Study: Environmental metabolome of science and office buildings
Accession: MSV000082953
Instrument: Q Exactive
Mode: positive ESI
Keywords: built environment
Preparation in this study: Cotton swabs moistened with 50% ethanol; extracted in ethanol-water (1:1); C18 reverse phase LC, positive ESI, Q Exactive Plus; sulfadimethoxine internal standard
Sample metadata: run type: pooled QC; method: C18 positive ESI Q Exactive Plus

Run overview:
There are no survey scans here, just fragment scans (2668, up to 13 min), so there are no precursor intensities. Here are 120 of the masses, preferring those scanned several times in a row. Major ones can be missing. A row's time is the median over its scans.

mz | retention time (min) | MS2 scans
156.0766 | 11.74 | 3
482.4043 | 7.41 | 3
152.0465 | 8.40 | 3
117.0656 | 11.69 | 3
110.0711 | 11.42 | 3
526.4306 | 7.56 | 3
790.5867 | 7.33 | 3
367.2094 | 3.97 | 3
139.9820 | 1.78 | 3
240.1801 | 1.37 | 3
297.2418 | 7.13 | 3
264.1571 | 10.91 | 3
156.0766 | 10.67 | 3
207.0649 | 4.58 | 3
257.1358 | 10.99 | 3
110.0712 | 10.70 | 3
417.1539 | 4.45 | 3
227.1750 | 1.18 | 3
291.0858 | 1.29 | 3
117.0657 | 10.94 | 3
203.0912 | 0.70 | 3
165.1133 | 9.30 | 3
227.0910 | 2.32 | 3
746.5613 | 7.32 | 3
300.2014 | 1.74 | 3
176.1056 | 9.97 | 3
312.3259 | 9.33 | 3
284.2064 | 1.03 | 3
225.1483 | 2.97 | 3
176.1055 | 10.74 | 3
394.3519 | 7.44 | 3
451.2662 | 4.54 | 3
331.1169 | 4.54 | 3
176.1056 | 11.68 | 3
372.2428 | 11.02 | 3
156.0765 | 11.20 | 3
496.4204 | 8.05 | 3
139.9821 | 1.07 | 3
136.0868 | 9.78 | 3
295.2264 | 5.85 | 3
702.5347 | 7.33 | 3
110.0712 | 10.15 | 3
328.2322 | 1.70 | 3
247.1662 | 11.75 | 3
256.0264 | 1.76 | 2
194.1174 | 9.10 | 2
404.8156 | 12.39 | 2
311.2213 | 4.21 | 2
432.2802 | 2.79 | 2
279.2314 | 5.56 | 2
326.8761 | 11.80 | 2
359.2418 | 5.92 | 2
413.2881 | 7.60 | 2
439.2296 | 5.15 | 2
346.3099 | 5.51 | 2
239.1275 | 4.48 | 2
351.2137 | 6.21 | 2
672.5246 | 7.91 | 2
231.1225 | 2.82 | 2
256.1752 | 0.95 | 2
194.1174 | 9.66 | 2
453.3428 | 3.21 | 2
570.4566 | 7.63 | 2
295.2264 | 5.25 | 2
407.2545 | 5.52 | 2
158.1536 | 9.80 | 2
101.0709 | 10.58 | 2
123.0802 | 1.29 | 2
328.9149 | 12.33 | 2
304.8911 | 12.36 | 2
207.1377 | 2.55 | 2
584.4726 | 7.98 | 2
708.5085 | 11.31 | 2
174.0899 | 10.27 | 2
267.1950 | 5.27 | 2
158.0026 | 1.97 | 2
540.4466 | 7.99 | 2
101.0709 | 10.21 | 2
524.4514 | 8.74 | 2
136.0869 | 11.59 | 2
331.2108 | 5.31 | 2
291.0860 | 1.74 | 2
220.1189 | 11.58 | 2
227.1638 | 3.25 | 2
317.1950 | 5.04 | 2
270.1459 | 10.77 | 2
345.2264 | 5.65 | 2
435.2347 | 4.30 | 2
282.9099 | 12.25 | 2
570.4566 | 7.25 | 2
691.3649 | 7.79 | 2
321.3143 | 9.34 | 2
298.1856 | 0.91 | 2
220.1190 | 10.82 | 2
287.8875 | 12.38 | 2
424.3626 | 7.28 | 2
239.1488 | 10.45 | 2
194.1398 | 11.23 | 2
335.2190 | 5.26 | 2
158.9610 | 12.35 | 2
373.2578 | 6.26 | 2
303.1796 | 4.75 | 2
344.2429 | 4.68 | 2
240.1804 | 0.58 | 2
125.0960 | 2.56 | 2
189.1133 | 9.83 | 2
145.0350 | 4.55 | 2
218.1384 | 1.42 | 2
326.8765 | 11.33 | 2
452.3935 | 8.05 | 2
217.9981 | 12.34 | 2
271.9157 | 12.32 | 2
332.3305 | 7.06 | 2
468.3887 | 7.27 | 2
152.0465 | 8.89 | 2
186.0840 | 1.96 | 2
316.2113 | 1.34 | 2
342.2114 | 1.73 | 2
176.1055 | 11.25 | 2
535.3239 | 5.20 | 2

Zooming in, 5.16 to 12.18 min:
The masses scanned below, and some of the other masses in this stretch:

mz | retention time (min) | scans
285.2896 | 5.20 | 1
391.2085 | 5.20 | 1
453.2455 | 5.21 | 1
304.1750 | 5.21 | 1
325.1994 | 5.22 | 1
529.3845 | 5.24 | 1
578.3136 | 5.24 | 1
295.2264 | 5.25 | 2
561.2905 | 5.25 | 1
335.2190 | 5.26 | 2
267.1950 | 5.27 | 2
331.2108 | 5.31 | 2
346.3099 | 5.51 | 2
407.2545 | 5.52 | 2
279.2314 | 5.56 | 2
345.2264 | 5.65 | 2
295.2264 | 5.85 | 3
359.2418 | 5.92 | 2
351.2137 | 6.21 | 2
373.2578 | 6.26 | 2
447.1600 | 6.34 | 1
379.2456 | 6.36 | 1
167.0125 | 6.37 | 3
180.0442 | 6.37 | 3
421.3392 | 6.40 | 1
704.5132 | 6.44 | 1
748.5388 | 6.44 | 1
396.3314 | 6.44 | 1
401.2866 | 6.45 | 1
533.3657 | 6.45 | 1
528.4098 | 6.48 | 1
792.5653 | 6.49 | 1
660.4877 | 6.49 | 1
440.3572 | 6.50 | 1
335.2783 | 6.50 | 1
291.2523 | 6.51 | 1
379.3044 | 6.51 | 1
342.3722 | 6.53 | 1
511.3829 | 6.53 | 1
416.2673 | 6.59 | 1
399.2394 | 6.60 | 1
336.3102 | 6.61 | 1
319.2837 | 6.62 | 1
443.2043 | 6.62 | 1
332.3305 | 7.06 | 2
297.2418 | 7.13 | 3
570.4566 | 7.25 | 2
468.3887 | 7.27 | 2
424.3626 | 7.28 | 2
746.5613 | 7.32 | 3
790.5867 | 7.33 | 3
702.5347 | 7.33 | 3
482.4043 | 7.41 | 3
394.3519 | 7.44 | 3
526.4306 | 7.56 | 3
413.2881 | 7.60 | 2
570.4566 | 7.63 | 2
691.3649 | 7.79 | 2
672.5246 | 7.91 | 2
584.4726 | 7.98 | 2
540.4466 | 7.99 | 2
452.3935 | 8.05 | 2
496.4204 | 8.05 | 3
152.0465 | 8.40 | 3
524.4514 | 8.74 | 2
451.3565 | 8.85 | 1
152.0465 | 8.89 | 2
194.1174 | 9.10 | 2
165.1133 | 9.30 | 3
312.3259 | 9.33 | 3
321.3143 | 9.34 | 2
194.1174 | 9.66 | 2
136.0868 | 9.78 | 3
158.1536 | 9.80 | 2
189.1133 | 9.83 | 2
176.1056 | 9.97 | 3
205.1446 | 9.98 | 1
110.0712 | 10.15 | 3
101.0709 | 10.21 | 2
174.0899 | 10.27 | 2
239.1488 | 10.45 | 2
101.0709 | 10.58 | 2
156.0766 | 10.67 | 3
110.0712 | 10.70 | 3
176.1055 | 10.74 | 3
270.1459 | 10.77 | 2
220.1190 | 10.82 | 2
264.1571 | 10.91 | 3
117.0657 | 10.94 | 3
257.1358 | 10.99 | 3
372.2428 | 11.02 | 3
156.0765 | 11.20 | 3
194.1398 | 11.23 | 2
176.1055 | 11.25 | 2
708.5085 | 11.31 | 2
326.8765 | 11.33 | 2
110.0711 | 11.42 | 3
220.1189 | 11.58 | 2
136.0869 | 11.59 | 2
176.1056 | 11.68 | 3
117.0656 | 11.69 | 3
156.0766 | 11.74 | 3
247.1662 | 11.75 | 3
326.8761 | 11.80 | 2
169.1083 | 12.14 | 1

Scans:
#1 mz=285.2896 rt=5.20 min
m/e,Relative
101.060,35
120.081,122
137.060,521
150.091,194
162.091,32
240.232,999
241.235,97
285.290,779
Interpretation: Likely N-[3-(Dimethylamino)propyl]dodecanamide, CCCCCCCCCCCC(=O)NCCCN(C)C or a close isomer (C17H36N2O, [M+H]+). Estimated probability 0.76.
Annotated peaks: 240.232: C15H30NO+ loss of C2H7N | 285.290: C17H37N2O+ (precursor)

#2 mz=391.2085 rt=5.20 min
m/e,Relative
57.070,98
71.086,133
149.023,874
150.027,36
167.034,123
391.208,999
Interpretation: Likely formula C20H32O6 ([M+Na]+, ion C20H32NaO6+). A better scan would help confirm this. Estimated probability 0.91.
Annotated peaks: 57.070: C4H9+ | 71.086: C5H11+ | 149.023: C8H5O3+ | 167.034: C8H7O4+ | 391.208: C20H32NaO6+ (precursor)

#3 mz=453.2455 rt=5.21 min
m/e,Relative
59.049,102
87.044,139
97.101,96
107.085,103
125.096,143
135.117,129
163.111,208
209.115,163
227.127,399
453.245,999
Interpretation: Best ion formula, uncertain: C22H38NaO8+. This ion alone may not settle the call. Estimated probability 0.84.
Annotated peaks: 59.049: C3H7O+ | 87.044: C4H7O2+ | 97.101: C7H13+ | 107.085: C8H11+ | 125.096: C8H13O+ | 135.117: C10H15+ | 163.111: C11H15O+ | 209.115: C10H18NaO3+ | 227.127: C12H19O4+ | 453.245: C22H38NaO8+ (precursor)

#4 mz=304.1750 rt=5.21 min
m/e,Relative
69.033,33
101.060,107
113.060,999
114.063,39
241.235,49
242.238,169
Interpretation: [M+NH4]+ of C14H22O6; best candidate, uncertain: C=C(C)C(=O)OCCOCCOCCOC(=O)C(=C)C. Estimated probability 0.60.
Annotated peaks: 101.060: C5H9O2+ | 113.060: C6H9O2+
Ranked candidates for C14H22O6 [M+NH4]+: C=C(C)C(=O)OCCOCCOCCOC(=O)C(=C)C 0.60 | 9,10-dihydro-(6R,11R,12R,14R)-colletodiol, CC1CC(O)C(O)CCC(=O)OC(C)CC=CC(=O)O1 0.03 | 8-[2-(2-methylprop-2-enoyloxy)ethoxy]-8-oxooctanoic acid, C=C(C)C(=O)OCCOC(=O)CCCCCCC(=O)O 0.03 | other 0.34

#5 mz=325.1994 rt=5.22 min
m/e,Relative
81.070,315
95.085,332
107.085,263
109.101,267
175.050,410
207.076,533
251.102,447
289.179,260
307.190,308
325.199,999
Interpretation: Likely formula C18H28O5 ([M+H]+, ion C18H29O5+). A better scan would help confirm this. Estimated probability 0.81.
Annotated peaks: 81.070: C6H9+ | 95.085: C7H11+ | 107.085: C8H11+ | 109.101: C8H13+ | 289.179: C18H25O3+ loss of 2 H2O | 307.190: C18H27O4+ loss of H2O | 325.199: C18H29O5+ (precursor)
Ranked candidates for C18H28O5 [M+H]+: Hymeglusin, CC(=CC(=O)O)C=C(C)CC(C)CCCCC1OC(=O)C1CO 0.23 | other 0.77

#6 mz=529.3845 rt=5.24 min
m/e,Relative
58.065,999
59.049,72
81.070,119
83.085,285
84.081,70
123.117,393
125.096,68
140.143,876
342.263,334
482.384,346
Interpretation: Likely formula C28H52N2O7 ([M+H]+, ion C28H53N2O7+). Estimated probability 0.85.
Annotated peaks: 58.065: C3H8N+ | 59.049: C3H7O+ | 81.070: C6H9+ | 83.085: C6H11+ | 84.081: C5H10N+ | 123.117: C9H15+ | 125.096: C8H13O+ | 140.143: C9H18N+ | 342.263: C19H36NO4+

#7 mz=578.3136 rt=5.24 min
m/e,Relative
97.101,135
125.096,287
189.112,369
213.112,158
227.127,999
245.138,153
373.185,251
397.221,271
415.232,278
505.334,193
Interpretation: Best ion formula, uncertain: C27H48NO12+.
Annotated peaks: 97.101: C7H13+ | 125.096: C8H13O+ | 189.112: C9H17O4+ | 213.112: C11H17O4+ | 227.127: C12H19O4+ | 245.138: C12H21O5+ | 373.185: C18H29O8+ | 397.221: C21H33O7+ | 415.232: C21H35O8+

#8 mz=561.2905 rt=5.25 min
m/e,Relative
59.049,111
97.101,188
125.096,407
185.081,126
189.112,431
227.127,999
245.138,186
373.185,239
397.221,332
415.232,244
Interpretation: Best ion formula, uncertain: C27H45O12+.
Annotated peaks: 59.049: C3H7O+ | 97.101: C7H13+ | 125.096: C8H13O+ | 185.081: C9H13O4+ | 189.112: C9H17O4+ | 227.127: C12H19O4+ | 245.138: C12H21O5+ | 373.185: C18H29O8+ | 397.221: C21H33O7+ | 415.232: C21H35O8+

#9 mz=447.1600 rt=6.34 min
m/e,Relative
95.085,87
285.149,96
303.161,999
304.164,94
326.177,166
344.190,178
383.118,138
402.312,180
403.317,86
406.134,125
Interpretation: Small ions: 95.085 C7H11+.

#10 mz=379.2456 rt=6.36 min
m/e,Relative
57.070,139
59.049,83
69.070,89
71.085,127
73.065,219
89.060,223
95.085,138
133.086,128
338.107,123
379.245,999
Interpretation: Small ions: 133.086 C6H13O3+, 95.085 C7H11+, 89.060 C4H9O2+, 73.065 C4H9O+, 71.085 C5H11+, 69.070 C5H9+, 59.049 C3H7O+, 57.070 C4H9+. Commonly read as 133.086 (polyethylene glycol unit), 89.060 (polyethylene glycol unit), though other structures fit.

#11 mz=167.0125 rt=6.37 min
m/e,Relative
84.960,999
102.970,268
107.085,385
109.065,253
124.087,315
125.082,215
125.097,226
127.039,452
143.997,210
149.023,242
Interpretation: Reads as calcium adduct ion (CaC5H7N2O2+). A better scan would help confirm this. Estimated probability 0.87.

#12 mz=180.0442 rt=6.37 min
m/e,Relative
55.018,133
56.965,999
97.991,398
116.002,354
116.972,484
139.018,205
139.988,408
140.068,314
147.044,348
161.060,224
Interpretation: Small ions: 55.018 C3H3O+.

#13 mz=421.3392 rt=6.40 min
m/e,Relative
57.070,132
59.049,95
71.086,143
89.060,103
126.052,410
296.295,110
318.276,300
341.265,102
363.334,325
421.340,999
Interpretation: Tentatively pendecamaine, CCCCCCCCCCCCCCCC(=O)NCCC[N+](C)(C)CC(=O)[O-] or a related isomer (C23H46N2O3, [M+Na]+). Estimated probability 0.51.
Annotated peaks: 57.070: C4H9+ | 59.049: C3H7O+ | 71.086: C5H11+ | 126.052: C4H9NNaO2+ | 296.295: C19H38NO+ | 318.276: C19H37NNaO+ | 363.334: C21H44N2NaO+ loss of C2H2O2 | 421.340: C23H46N2NaO3+ (precursor)

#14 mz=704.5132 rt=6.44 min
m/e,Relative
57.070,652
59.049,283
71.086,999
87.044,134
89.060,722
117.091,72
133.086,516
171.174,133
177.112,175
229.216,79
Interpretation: Likely formula C34H70O13 ([M+NH4]+, ion C34H74NO13+). Estimated probability 0.83.
Annotated peaks: 57.070: C4H9+ | 59.049: C3H7O+ | 71.086: C5H11+ | 87.044: C4H7O2+ | 89.060: C4H9O2+ | 117.091: C6H13O2+ | 133.086: C6H13O3+ | 171.174: C11H23O+ | 177.112: C8H17O4+ | 229.216: C14H29O2+
Ranked candidates for C34H70O13 [M+NH4]+: CCCCCCCCOCC(C)OCC(C)OCCOCCOCCOCCOCCOCCOCCOCCOCCOCCO (in silico) 0.21 | other 0.79

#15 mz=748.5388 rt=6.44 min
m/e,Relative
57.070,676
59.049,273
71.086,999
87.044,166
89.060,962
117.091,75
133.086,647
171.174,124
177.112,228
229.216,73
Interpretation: Tentatively CCCCCCCCCCOCCOCCOCCOCCOCCOCCOCCOCCOCCOCCOCCOCCOCCO or a related isomer (C36H74O14, [M+NH4]+). Estimated probability 0.57.
Annotated peaks: 57.070: C4H9+ | 59.049: C3H7O+ | 71.086: C5H11+ | 87.044: C4H7O2+ | 89.060: C4H9O2+ | 117.091: C6H13O2+ | 133.086: C6H13O3+ | 171.174: C11H23O+ | 177.112: C8H17O4+ | 229.216: C14H29O2+

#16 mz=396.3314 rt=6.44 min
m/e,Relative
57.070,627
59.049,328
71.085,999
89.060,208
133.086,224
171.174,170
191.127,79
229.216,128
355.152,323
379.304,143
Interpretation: Likely formula C20H42O6 ([M+NH4]+, ion C20H46NO6+). Estimated probability 0.99.
Annotated peaks: 57.070: C4H9+ | 59.049: C3H7O+ | 71.085: C5H11+ | 89.060: C4H9O2+ | 133.086: C6H13O3+ | 171.174: C11H23O+ | 191.127: C9H19O4+ | 379.304: C20H43O6+ loss of NH3
Ranked candidates for C20H42O6 [M+NH4]+: CCCCCCCCOCC(C)OCC(C)OCCOCCOCCO (in silico) 0.07 | CCCCC(CC)COCC(C)OCC(C)OCCOCCOCCO (in silico) 0.04 | other 0.89

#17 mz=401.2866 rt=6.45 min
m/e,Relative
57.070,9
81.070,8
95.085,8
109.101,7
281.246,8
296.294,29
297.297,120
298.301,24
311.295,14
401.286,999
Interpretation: Comes out with scan 16, and together they fit one molecule, C20H42O6, as [M+NH4]+ there and [M+Na]+ here. The ion is then C20H42NaO6+.

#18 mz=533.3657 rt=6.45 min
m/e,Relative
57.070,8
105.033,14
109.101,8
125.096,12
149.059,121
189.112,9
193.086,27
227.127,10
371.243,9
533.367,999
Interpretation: Best ion formula, uncertain: C26H54NaO9+. This ion alone may not settle the call. Estimated probability 0.57.
Annotated peaks: 57.070: C4H9+ | 105.033: C7H5O+ | 109.101: C8H13+ | 125.096: C8H13O+ | 149.059: C9H9O2+ | 189.112: C9H17O4+ | 193.086: C11H13O3+ | 227.127: C12H19O4+ | 533.367: C26H54NaO9+ (precursor)

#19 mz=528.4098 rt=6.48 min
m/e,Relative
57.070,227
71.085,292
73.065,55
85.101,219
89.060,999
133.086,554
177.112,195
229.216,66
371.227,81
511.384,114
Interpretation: Likely CCCCCCCCCCOCCOCCOCCOCCOCCOCCOCCOCCO or a close isomer (C26H54O9, [M+NH4]+). Estimated probability 0.71.
Annotated peaks: 57.070: C4H9+ | 71.085: C5H11+ | 73.065: C4H9O+ | 85.101: C6H13+ | 89.060: C4H9O2+ | 133.086: C6H13O3+ | 177.112: C8H17O4+ | 229.216: C14H29O2+ | 371.227: C16H35O9+ | 511.384: C26H55O9+ loss of NH3

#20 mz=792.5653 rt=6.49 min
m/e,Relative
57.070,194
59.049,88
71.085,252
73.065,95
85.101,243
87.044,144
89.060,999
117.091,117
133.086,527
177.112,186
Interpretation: Likely CCCCCCCCCCOCCOCCOCCOCCOCCOCCOCCOCCOCCOCCOCCOCCOCCOCCO or a close isomer (C38H78O15, [M+NH4]+). Estimated probability 0.70.
Annotated peaks: 57.070: C4H9+ | 59.049: C3H7O+ | 71.085: C5H11+ | 73.065: C4H9O+ | 85.101: C6H13+ | 87.044: C4H7O2+ | 89.060: C4H9O2+ | 117.091: C6H13O2+ | 133.086: C6H13O3+ | 177.112: C8H17O4+

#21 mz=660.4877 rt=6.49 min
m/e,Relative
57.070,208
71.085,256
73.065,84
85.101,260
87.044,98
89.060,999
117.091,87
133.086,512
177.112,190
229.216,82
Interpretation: Tentatively CCCCCCCCCCOCCOCCOCCOCCOCCOCCOCCOCCOCCOCCOCCO or a related isomer (C32H66O12, [M+NH4]+). Estimated probability 0.60. Likely class: Organooxygen compounds.
Annotated peaks: 57.070: C4H9+ | 71.085: C5H11+ | 73.065: C4H9O+ | 85.101: C6H13+ | 87.044: C4H7O2+ | 89.060: C4H9O2+ | 117.091: C6H13O2+ | 133.086: C6H13O3+ | 177.112: C8H17O4+ | 229.216: C14H29O2+

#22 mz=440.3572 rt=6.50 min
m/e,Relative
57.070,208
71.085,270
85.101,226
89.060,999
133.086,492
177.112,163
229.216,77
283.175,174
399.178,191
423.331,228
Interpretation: Tentatively CCCCCCCCCCOCCOCCOCCOCCOCCOCCO or a related isomer (C22H46O7, [M+NH4]+). Estimated probability 0.63.
Annotated peaks: 57.070: C4H9+ | 71.085: C5H11+ | 85.101: C6H13+ | 89.060: C4H9O2+ | 133.086: C6H13O3+ | 177.112: C8H17O4+ | 229.216: C14H29O2+ | 283.175: C12H27O7+ | 423.331: C22H47O7+ loss of NH3

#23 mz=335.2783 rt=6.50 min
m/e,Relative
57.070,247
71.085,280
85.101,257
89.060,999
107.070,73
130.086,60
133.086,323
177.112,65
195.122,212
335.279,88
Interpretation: Tentatively 2-[2-[2-(2-decoxyethoxy)ethoxy]ethoxy]ethanol, CCCCCCCCCCOCCOCCOCCOCCO or a related isomer (C18H38O5, [M+H]+). Estimated probability 0.70. Likely class: Organooxygen compounds.
Annotated peaks: 57.070: C4H9+ | 71.085: C5H11+ | 85.101: C6H13+ | 107.070: C4H11O3+ | 195.122: C8H19O5+ | 335.279: C18H39O5+ (precursor)

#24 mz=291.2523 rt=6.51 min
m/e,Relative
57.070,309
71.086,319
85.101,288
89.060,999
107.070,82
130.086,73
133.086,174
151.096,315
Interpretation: Tentatively 2-[2-(2-decoxyethoxy)ethoxy]ethanol, CCCCCCCCCCOCCOCCOCCO or a related isomer (C16H34O4, [M+H]+). Estimated probability 0.54.
Annotated peaks: 57.070: C4H9+ | 71.086: C5H11+ | 85.101: C6H13+ | 107.070: C4H11O3+ | 151.096: C6H15O4+

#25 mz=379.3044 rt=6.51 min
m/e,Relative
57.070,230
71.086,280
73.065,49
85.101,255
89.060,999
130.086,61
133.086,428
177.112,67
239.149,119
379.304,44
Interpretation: Appears at about the same time as scan 16, and together they fit one molecule, C20H42O6, as [M+NH4]+ there and [M+H]+ here. Tentatively 2-[2-[2-[2-(2-decoxyethoxy)ethoxy]ethoxy]ethoxy]ethanol, CCCCCCCCCCOCCOCCOCCOCCOCCO or a related isomer (C20H42O6, [M+H]+). Estimated probability 0.63.
Annotated peaks: 57.070: C4H9+ | 71.086: C5H11+ | 73.065: C4H9O+ | 85.101: C6H13+ | 89.060: C4H9O2+ | 133.086: C6H13O3+ | 177.112: C8H17O4+ | 239.149: C10H23O6+ | 379.304: C20H43O6+ (precursor)

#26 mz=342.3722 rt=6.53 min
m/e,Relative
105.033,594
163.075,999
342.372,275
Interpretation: Likely formula C22H48NO ([M]+, ion C22H48NO+). Some main peaks are unassigned, so the spectrum may be mixed.

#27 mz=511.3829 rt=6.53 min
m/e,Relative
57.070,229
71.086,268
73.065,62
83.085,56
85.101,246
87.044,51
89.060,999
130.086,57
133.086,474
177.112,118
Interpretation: Appears at about the same time as scan 19, and the two masses fit one molecule, C26H54O9, as [M+NH4]+ there and [M+H]+ here. Tentatively CCCCCCCCCCOCCOCCOCCOCCOCCOCCOCCOCCO or a related isomer (C26H54O9, [M+H]+). Estimated probability 0.62.
Annotated peaks: 57.070: C4H9+ | 71.086: C5H11+ | 73.065: C4H9O+ | 83.085: C6H11+ | 85.101: C6H13+ | 87.044: C4H7O2+ | 89.060: C4H9O2+ | 133.086: C6H13O3+ | 177.112: C8H17O4+

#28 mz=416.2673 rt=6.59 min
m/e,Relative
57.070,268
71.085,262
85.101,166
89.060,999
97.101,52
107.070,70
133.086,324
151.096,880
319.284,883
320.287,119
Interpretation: Tentatively 2-[2-(2-dodecoxyethoxy)ethoxy]ethyl hydrogen sulfate, CCCCCCCCCCCCOCCOCCOCCOS(=O)(=O)O or a related isomer (C18H38O7S, [M+NH4]+). Estimated probability 0.69.
Annotated peaks: 57.070: C4H9+ | 71.085: C5H11+ | 85.101: C6H13+ | 89.060: C4H9O2+ | 97.101: C7H13+ | 107.070: C4H11O3+ | 133.086: C6H13O3+ | 151.096: C6H15O4+ | 319.284: C18H39O4+ loss of H3NO3S

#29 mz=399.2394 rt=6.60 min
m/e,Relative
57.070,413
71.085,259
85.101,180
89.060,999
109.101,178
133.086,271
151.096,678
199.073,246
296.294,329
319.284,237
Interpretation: Elutes with scan 28, and the two masses fit one molecule, C18H38O7S, as [M+NH4]+ there and [M+H]+ here. The ion is then C18H39O7S+.
Annotated peaks: 57.070: C4H9+ | 71.085: C5H11+ | 85.101: C6H13+ | 89.060: C4H9O2+ | 109.101: C8H13+ | 133.086: C6H13O3+ | 151.096: C6H15O4+ | 319.284: C18H39O4+ loss of SO3
Ranked candidates for C18H38O7S [M+H]+: 2-[2-(2-dodecoxyethoxy)ethoxy]ethyl hydrogen sulfate, CCCCCCCCCCCCOCCOCCOCCOS(=O)(=O)O 0.43 | other 0.57

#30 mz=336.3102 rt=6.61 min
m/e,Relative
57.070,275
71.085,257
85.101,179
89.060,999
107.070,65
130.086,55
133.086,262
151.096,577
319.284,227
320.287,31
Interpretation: Likely Triethylene Glycol Monododecyl Ether, CCCCCCCCCCCCOCCOCCOCCO or a close isomer (C18H38O4, [M+NH4]+). Estimated probability 0.79. Likely class: Organooxygen compounds.
Annotated peaks: 57.070: C4H9+ | 71.085: C5H11+ | 85.101: C6H13+ | 107.070: C4H11O3+ | 151.096: C6H15O4+ | 319.284: C18H39O4+ loss of NH3

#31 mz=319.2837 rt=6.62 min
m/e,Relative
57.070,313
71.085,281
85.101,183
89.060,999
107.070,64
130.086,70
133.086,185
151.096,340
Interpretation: Elutes with scan 30, and the two masses fit one molecule, C18H38O4, as [M+NH4]+ there and [M+H]+ here. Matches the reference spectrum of Triethylene Glycol Monododecyl Ether. Formula C18H38O4, ion [M+H]+, structure CCCCCCCCCCCCOCCOCCOCCO. Chain isomers are possible.
Annotated peaks: 57.070: C4H9+ | 71.085: C5H11+ | 85.101: C6H13+ | 107.070: C4H11O3+ | 151.096: C6H15O4+

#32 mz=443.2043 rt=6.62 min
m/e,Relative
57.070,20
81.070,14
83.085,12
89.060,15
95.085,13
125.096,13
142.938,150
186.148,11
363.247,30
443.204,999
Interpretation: Comes out with scan 28, and the two masses fit one molecule, C18H38O7S, as [M+NH4]+ there and [M+2Na-H]+ here. Without that clue: Neutral losses: SO3 to 363.247. Small ions: 125.096 C8H13O+, 95.085 C7H11+, 89.060 C4H9O2+, 83.085 C6H11+, 81.070 C6H9+, 57.070 C4H9+.

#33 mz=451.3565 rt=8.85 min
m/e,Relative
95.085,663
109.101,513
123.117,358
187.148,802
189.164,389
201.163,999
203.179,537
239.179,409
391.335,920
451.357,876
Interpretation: [M+H-H2O]+ of methyl betulonate (C31H48O3); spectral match. C=C(C)C1CCC2(C(=O)OC)CCC3(C)C(CCC4C5(C)CCC(=O)C(C)(C)C5CCC43C)C12.
Annotated peaks: 95.085: C7H11+ | 109.101: C8H13+ | 123.117: C9H15+ | 187.148: C14H19+ | 189.164: C14H21+ | 201.163: C15H21+ | 203.179: C15H23+ | 239.179: C18H23+ | 391.335: C29H43+ loss of C2H4O2 | 451.357: C31H47O2+ (precursor)

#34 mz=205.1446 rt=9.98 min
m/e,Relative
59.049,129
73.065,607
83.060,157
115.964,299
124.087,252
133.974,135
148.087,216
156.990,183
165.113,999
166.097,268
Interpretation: Likely formula C11H16N4 ([M+H]+, ion C11H17N4+).

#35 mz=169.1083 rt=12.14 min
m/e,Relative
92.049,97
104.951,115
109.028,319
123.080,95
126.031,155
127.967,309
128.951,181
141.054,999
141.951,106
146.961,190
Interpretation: Best ion formula, uncertain: C7H13N4O+. This ion alone may not settle the call. Some main peaks are unassigned, so the spectrum may be mixed.

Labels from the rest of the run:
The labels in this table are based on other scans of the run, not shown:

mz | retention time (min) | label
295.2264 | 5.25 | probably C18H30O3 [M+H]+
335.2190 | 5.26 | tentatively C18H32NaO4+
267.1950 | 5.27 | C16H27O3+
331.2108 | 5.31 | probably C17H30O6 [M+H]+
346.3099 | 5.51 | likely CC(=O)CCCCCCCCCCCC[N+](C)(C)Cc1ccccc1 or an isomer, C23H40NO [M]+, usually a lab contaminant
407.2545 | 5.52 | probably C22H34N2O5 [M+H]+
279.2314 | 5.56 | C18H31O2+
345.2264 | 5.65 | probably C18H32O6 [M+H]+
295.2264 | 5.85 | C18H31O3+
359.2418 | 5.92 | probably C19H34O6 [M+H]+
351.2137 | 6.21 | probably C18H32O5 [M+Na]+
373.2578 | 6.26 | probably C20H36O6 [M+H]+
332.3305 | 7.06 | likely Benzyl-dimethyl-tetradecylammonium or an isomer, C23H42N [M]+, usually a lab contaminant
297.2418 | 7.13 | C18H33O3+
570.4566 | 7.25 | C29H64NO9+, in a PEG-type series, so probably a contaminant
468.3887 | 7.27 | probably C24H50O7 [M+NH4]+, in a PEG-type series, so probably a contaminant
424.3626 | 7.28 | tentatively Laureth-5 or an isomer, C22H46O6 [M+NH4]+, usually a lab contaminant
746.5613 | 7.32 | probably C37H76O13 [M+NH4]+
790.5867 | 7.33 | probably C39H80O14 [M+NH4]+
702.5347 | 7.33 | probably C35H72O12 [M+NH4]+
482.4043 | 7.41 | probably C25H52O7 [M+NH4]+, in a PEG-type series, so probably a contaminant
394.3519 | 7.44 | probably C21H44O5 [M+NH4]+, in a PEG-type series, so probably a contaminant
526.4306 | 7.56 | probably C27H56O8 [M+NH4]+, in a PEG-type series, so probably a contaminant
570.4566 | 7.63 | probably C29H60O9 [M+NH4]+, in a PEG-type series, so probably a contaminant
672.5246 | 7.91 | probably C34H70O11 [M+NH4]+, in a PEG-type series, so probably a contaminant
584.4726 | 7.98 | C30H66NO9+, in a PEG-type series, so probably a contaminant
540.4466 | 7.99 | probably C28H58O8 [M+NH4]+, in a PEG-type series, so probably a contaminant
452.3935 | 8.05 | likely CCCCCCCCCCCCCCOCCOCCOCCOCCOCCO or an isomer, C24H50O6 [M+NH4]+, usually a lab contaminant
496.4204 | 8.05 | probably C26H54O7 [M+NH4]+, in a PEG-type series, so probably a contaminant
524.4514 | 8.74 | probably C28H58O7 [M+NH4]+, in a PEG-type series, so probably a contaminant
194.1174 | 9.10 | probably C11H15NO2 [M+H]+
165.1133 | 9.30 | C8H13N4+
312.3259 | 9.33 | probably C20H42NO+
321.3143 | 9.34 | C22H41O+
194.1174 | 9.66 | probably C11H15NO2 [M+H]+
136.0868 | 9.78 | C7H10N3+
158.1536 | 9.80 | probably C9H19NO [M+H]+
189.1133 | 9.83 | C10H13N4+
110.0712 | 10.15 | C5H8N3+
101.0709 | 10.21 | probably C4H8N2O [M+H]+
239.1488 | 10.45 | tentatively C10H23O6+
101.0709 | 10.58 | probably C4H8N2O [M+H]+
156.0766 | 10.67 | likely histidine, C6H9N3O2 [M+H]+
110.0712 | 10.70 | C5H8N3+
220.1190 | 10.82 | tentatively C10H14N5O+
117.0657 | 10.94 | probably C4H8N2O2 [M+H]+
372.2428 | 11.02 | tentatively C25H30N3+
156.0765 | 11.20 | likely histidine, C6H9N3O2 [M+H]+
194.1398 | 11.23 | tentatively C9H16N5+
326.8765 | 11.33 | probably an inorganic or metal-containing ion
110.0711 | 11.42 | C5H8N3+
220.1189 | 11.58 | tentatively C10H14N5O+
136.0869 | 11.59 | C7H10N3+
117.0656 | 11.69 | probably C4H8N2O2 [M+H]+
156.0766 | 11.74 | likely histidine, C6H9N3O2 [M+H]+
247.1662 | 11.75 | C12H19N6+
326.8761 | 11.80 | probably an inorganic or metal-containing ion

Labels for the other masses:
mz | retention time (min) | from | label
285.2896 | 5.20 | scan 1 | likely N-[3-(Dimethylamino)propyl]dodecanamide or an isomer, C17H36N2O [M+H]+, usually a lab contaminant
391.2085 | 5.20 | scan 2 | probably C20H32O6 [M+Na]+
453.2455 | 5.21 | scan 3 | tentatively C22H38NaO8+
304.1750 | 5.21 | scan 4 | tentatively C=C(C)C(=O)OCCOCCOCCOC(=O)C(=C)C, C14H22O6 [M+NH4]+, usually a lab contaminant
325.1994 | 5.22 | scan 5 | probably C18H28O5 [M+H]+
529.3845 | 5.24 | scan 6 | probably C28H52N2O7 [M+H]+
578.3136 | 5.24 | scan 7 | tentatively C27H48NO12+
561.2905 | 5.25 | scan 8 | tentatively C27H45O12+
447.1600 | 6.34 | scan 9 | not assigned
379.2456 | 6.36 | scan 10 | not assigned
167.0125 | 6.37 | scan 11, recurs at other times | probably a calcium adduct ion (perhaps background, or a peak's tail)
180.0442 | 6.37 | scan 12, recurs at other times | not assigned (perhaps background, or a peak's tail)
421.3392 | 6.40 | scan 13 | tentatively pendecamaine or an isomer, C23H46N2O3 [M+Na]+, usually a lab contaminant
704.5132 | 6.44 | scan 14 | probably C34H70O13 [M+NH4]+, in a PEG-type series, so probably a contaminant
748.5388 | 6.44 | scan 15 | tentatively CCCCCCCCCCOCCOCCOCCOCCOCCOCCOCCOCCOCCOCCOCCOCCOCCO or an isomer, C36H74O14 [M+NH4]+, usually a lab contaminant
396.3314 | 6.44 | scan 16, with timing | probably [M+NH4]+ of the molecule that gives 379.3044 (C20H42O6), usually a lab contaminant
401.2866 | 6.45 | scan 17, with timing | probably [M+Na]+ of the molecule that gives 379.3044 (C20H42O6), usually a lab contaminant
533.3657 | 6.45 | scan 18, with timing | probably [M+Na]+ of the molecule that gives 528.4098 (likely CCCCCCCCCCOCCOCCOCCOCCOCCOCCOCCOCCO or an isomer), usually a lab contaminant
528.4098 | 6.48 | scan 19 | likely CCCCCCCCCCOCCOCCOCCOCCOCCOCCOCCOCCO or an isomer, C26H54O9 [M+NH4]+, usually a lab contaminant
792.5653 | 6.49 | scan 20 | likely CCCCCCCCCCOCCOCCOCCOCCOCCOCCOCCOCCOCCOCCOCCOCCOCCOCCO or an isomer, C38H78O15 [M+NH4]+, usually a lab contaminant
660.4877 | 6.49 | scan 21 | tentatively CCCCCCCCCCOCCOCCOCCOCCOCCOCCOCCOCCOCCOCCOCCO or an isomer, C32H66O12 [M+NH4]+, usually a lab contaminant
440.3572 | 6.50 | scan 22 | tentatively CCCCCCCCCCOCCOCCOCCOCCOCCOCCO or an isomer, C22H46O7 [M+NH4]+, usually a lab contaminant
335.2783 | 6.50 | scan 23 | tentatively 2-[2-[2-(2-decoxyethoxy)ethoxy]ethoxy]ethanol or an isomer, C18H38O5 [M+H]+, usually a lab contaminant
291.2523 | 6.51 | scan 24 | tentatively 2-[2-(2-decoxyethoxy)ethoxy]ethanol or an isomer, C16H34O4 [M+H]+, usually a lab contaminant
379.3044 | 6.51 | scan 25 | tentatively 2-[2-[2-[2-(2-decoxyethoxy)ethoxy]ethoxy]ethoxy]ethanol or an isomer, C20H42O6 [M+H]+, usually a lab contaminant
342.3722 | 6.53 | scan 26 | probably C22H48NO [M]+ (the spectrum may be mixed)
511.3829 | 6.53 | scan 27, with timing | probably [M+H]+ of the molecule that gives 528.4098 (likely CCCCCCCCCCOCCOCCOCCOCCOCCOCCOCCOCCO or an isomer), usually a lab contaminant
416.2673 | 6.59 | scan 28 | tentatively 2-[2-(2-dodecoxyethoxy)ethoxy]ethyl hydrogen sulfate or an isomer, C18H38O7S [M+NH4]+, usually a lab contaminant
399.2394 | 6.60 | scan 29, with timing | probably [M+H]+ of the molecule that gives 416.2673 (C18H38O7S), usually a lab contaminant
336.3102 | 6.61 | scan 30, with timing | probably [M+NH4]+ of the molecule that gives 319.2837 (putatively Triethylene Glycol Monododecyl Ether or an isomer), usually a lab contaminant
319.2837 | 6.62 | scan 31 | putatively Triethylene Glycol Monododecyl Ether or an isomer, C18H38O4 [M+H]+, usually a lab contaminant
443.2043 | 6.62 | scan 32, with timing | probably [M+2Na-H]+ of the molecule that gives 416.2673 (C18H38O7S), usually a lab contaminant
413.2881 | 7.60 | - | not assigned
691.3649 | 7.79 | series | probably an ethoxylated polymer, in a series with steps of C2H4O
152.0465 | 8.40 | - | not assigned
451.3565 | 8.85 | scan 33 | putatively methyl betulonate, C31H48O3 [M+H-H2O]+
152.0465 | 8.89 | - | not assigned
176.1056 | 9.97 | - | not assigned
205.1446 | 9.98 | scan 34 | probably C11H16N4 [M+H]+
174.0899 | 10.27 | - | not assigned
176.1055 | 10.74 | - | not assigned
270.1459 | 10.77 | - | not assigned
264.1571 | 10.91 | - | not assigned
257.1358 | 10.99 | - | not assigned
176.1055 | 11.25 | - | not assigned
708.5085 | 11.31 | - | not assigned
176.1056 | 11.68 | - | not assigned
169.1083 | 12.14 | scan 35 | tentatively C7H13N4O+ (the spectrum may be mixed)

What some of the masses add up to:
- At 6.48 min, 3 masses probably come from one molecule, likely CCCCCCCCCCOCCOCCOCCOCCOCCOCCOCCOCCO or an isomer (C26H54O9), usually a lab contaminant: 528.4098 [M+NH4]+, 511.3829 [M+H]+ and 533.3657 [M+Na]+.
- At 6.51 min, 3 masses probably come from one molecule, tentatively 2-[2-[2-[2-(2-decoxyethoxy)ethoxy]ethoxy]ethoxy]ethanol or an isomer (C20H42O6), usually a lab contaminant: 379.3044 [M+H]+, 401.2866 [M+Na]+ and 396.3314 [M+NH4]+.
- At 6.59 min, 3 masses probably come from one molecule, tentatively 2-[2-(2-dodecoxyethoxy)ethoxy]ethyl hydrogen sulfate or an isomer (C18H38O7S), usually a lab contaminant: 416.2673 [M+NH4]+, 399.2394 [M+H]+ and 443.2043 [M+2Na-H]+.
- At 6.62 min, 2 masses probably come from one molecule, putatively Triethylene Glycol Monododecyl Ether or an isomer (C18H38O4), usually a lab contaminant: 319.2837 [M+H]+ and 336.3102 [M+NH4]+.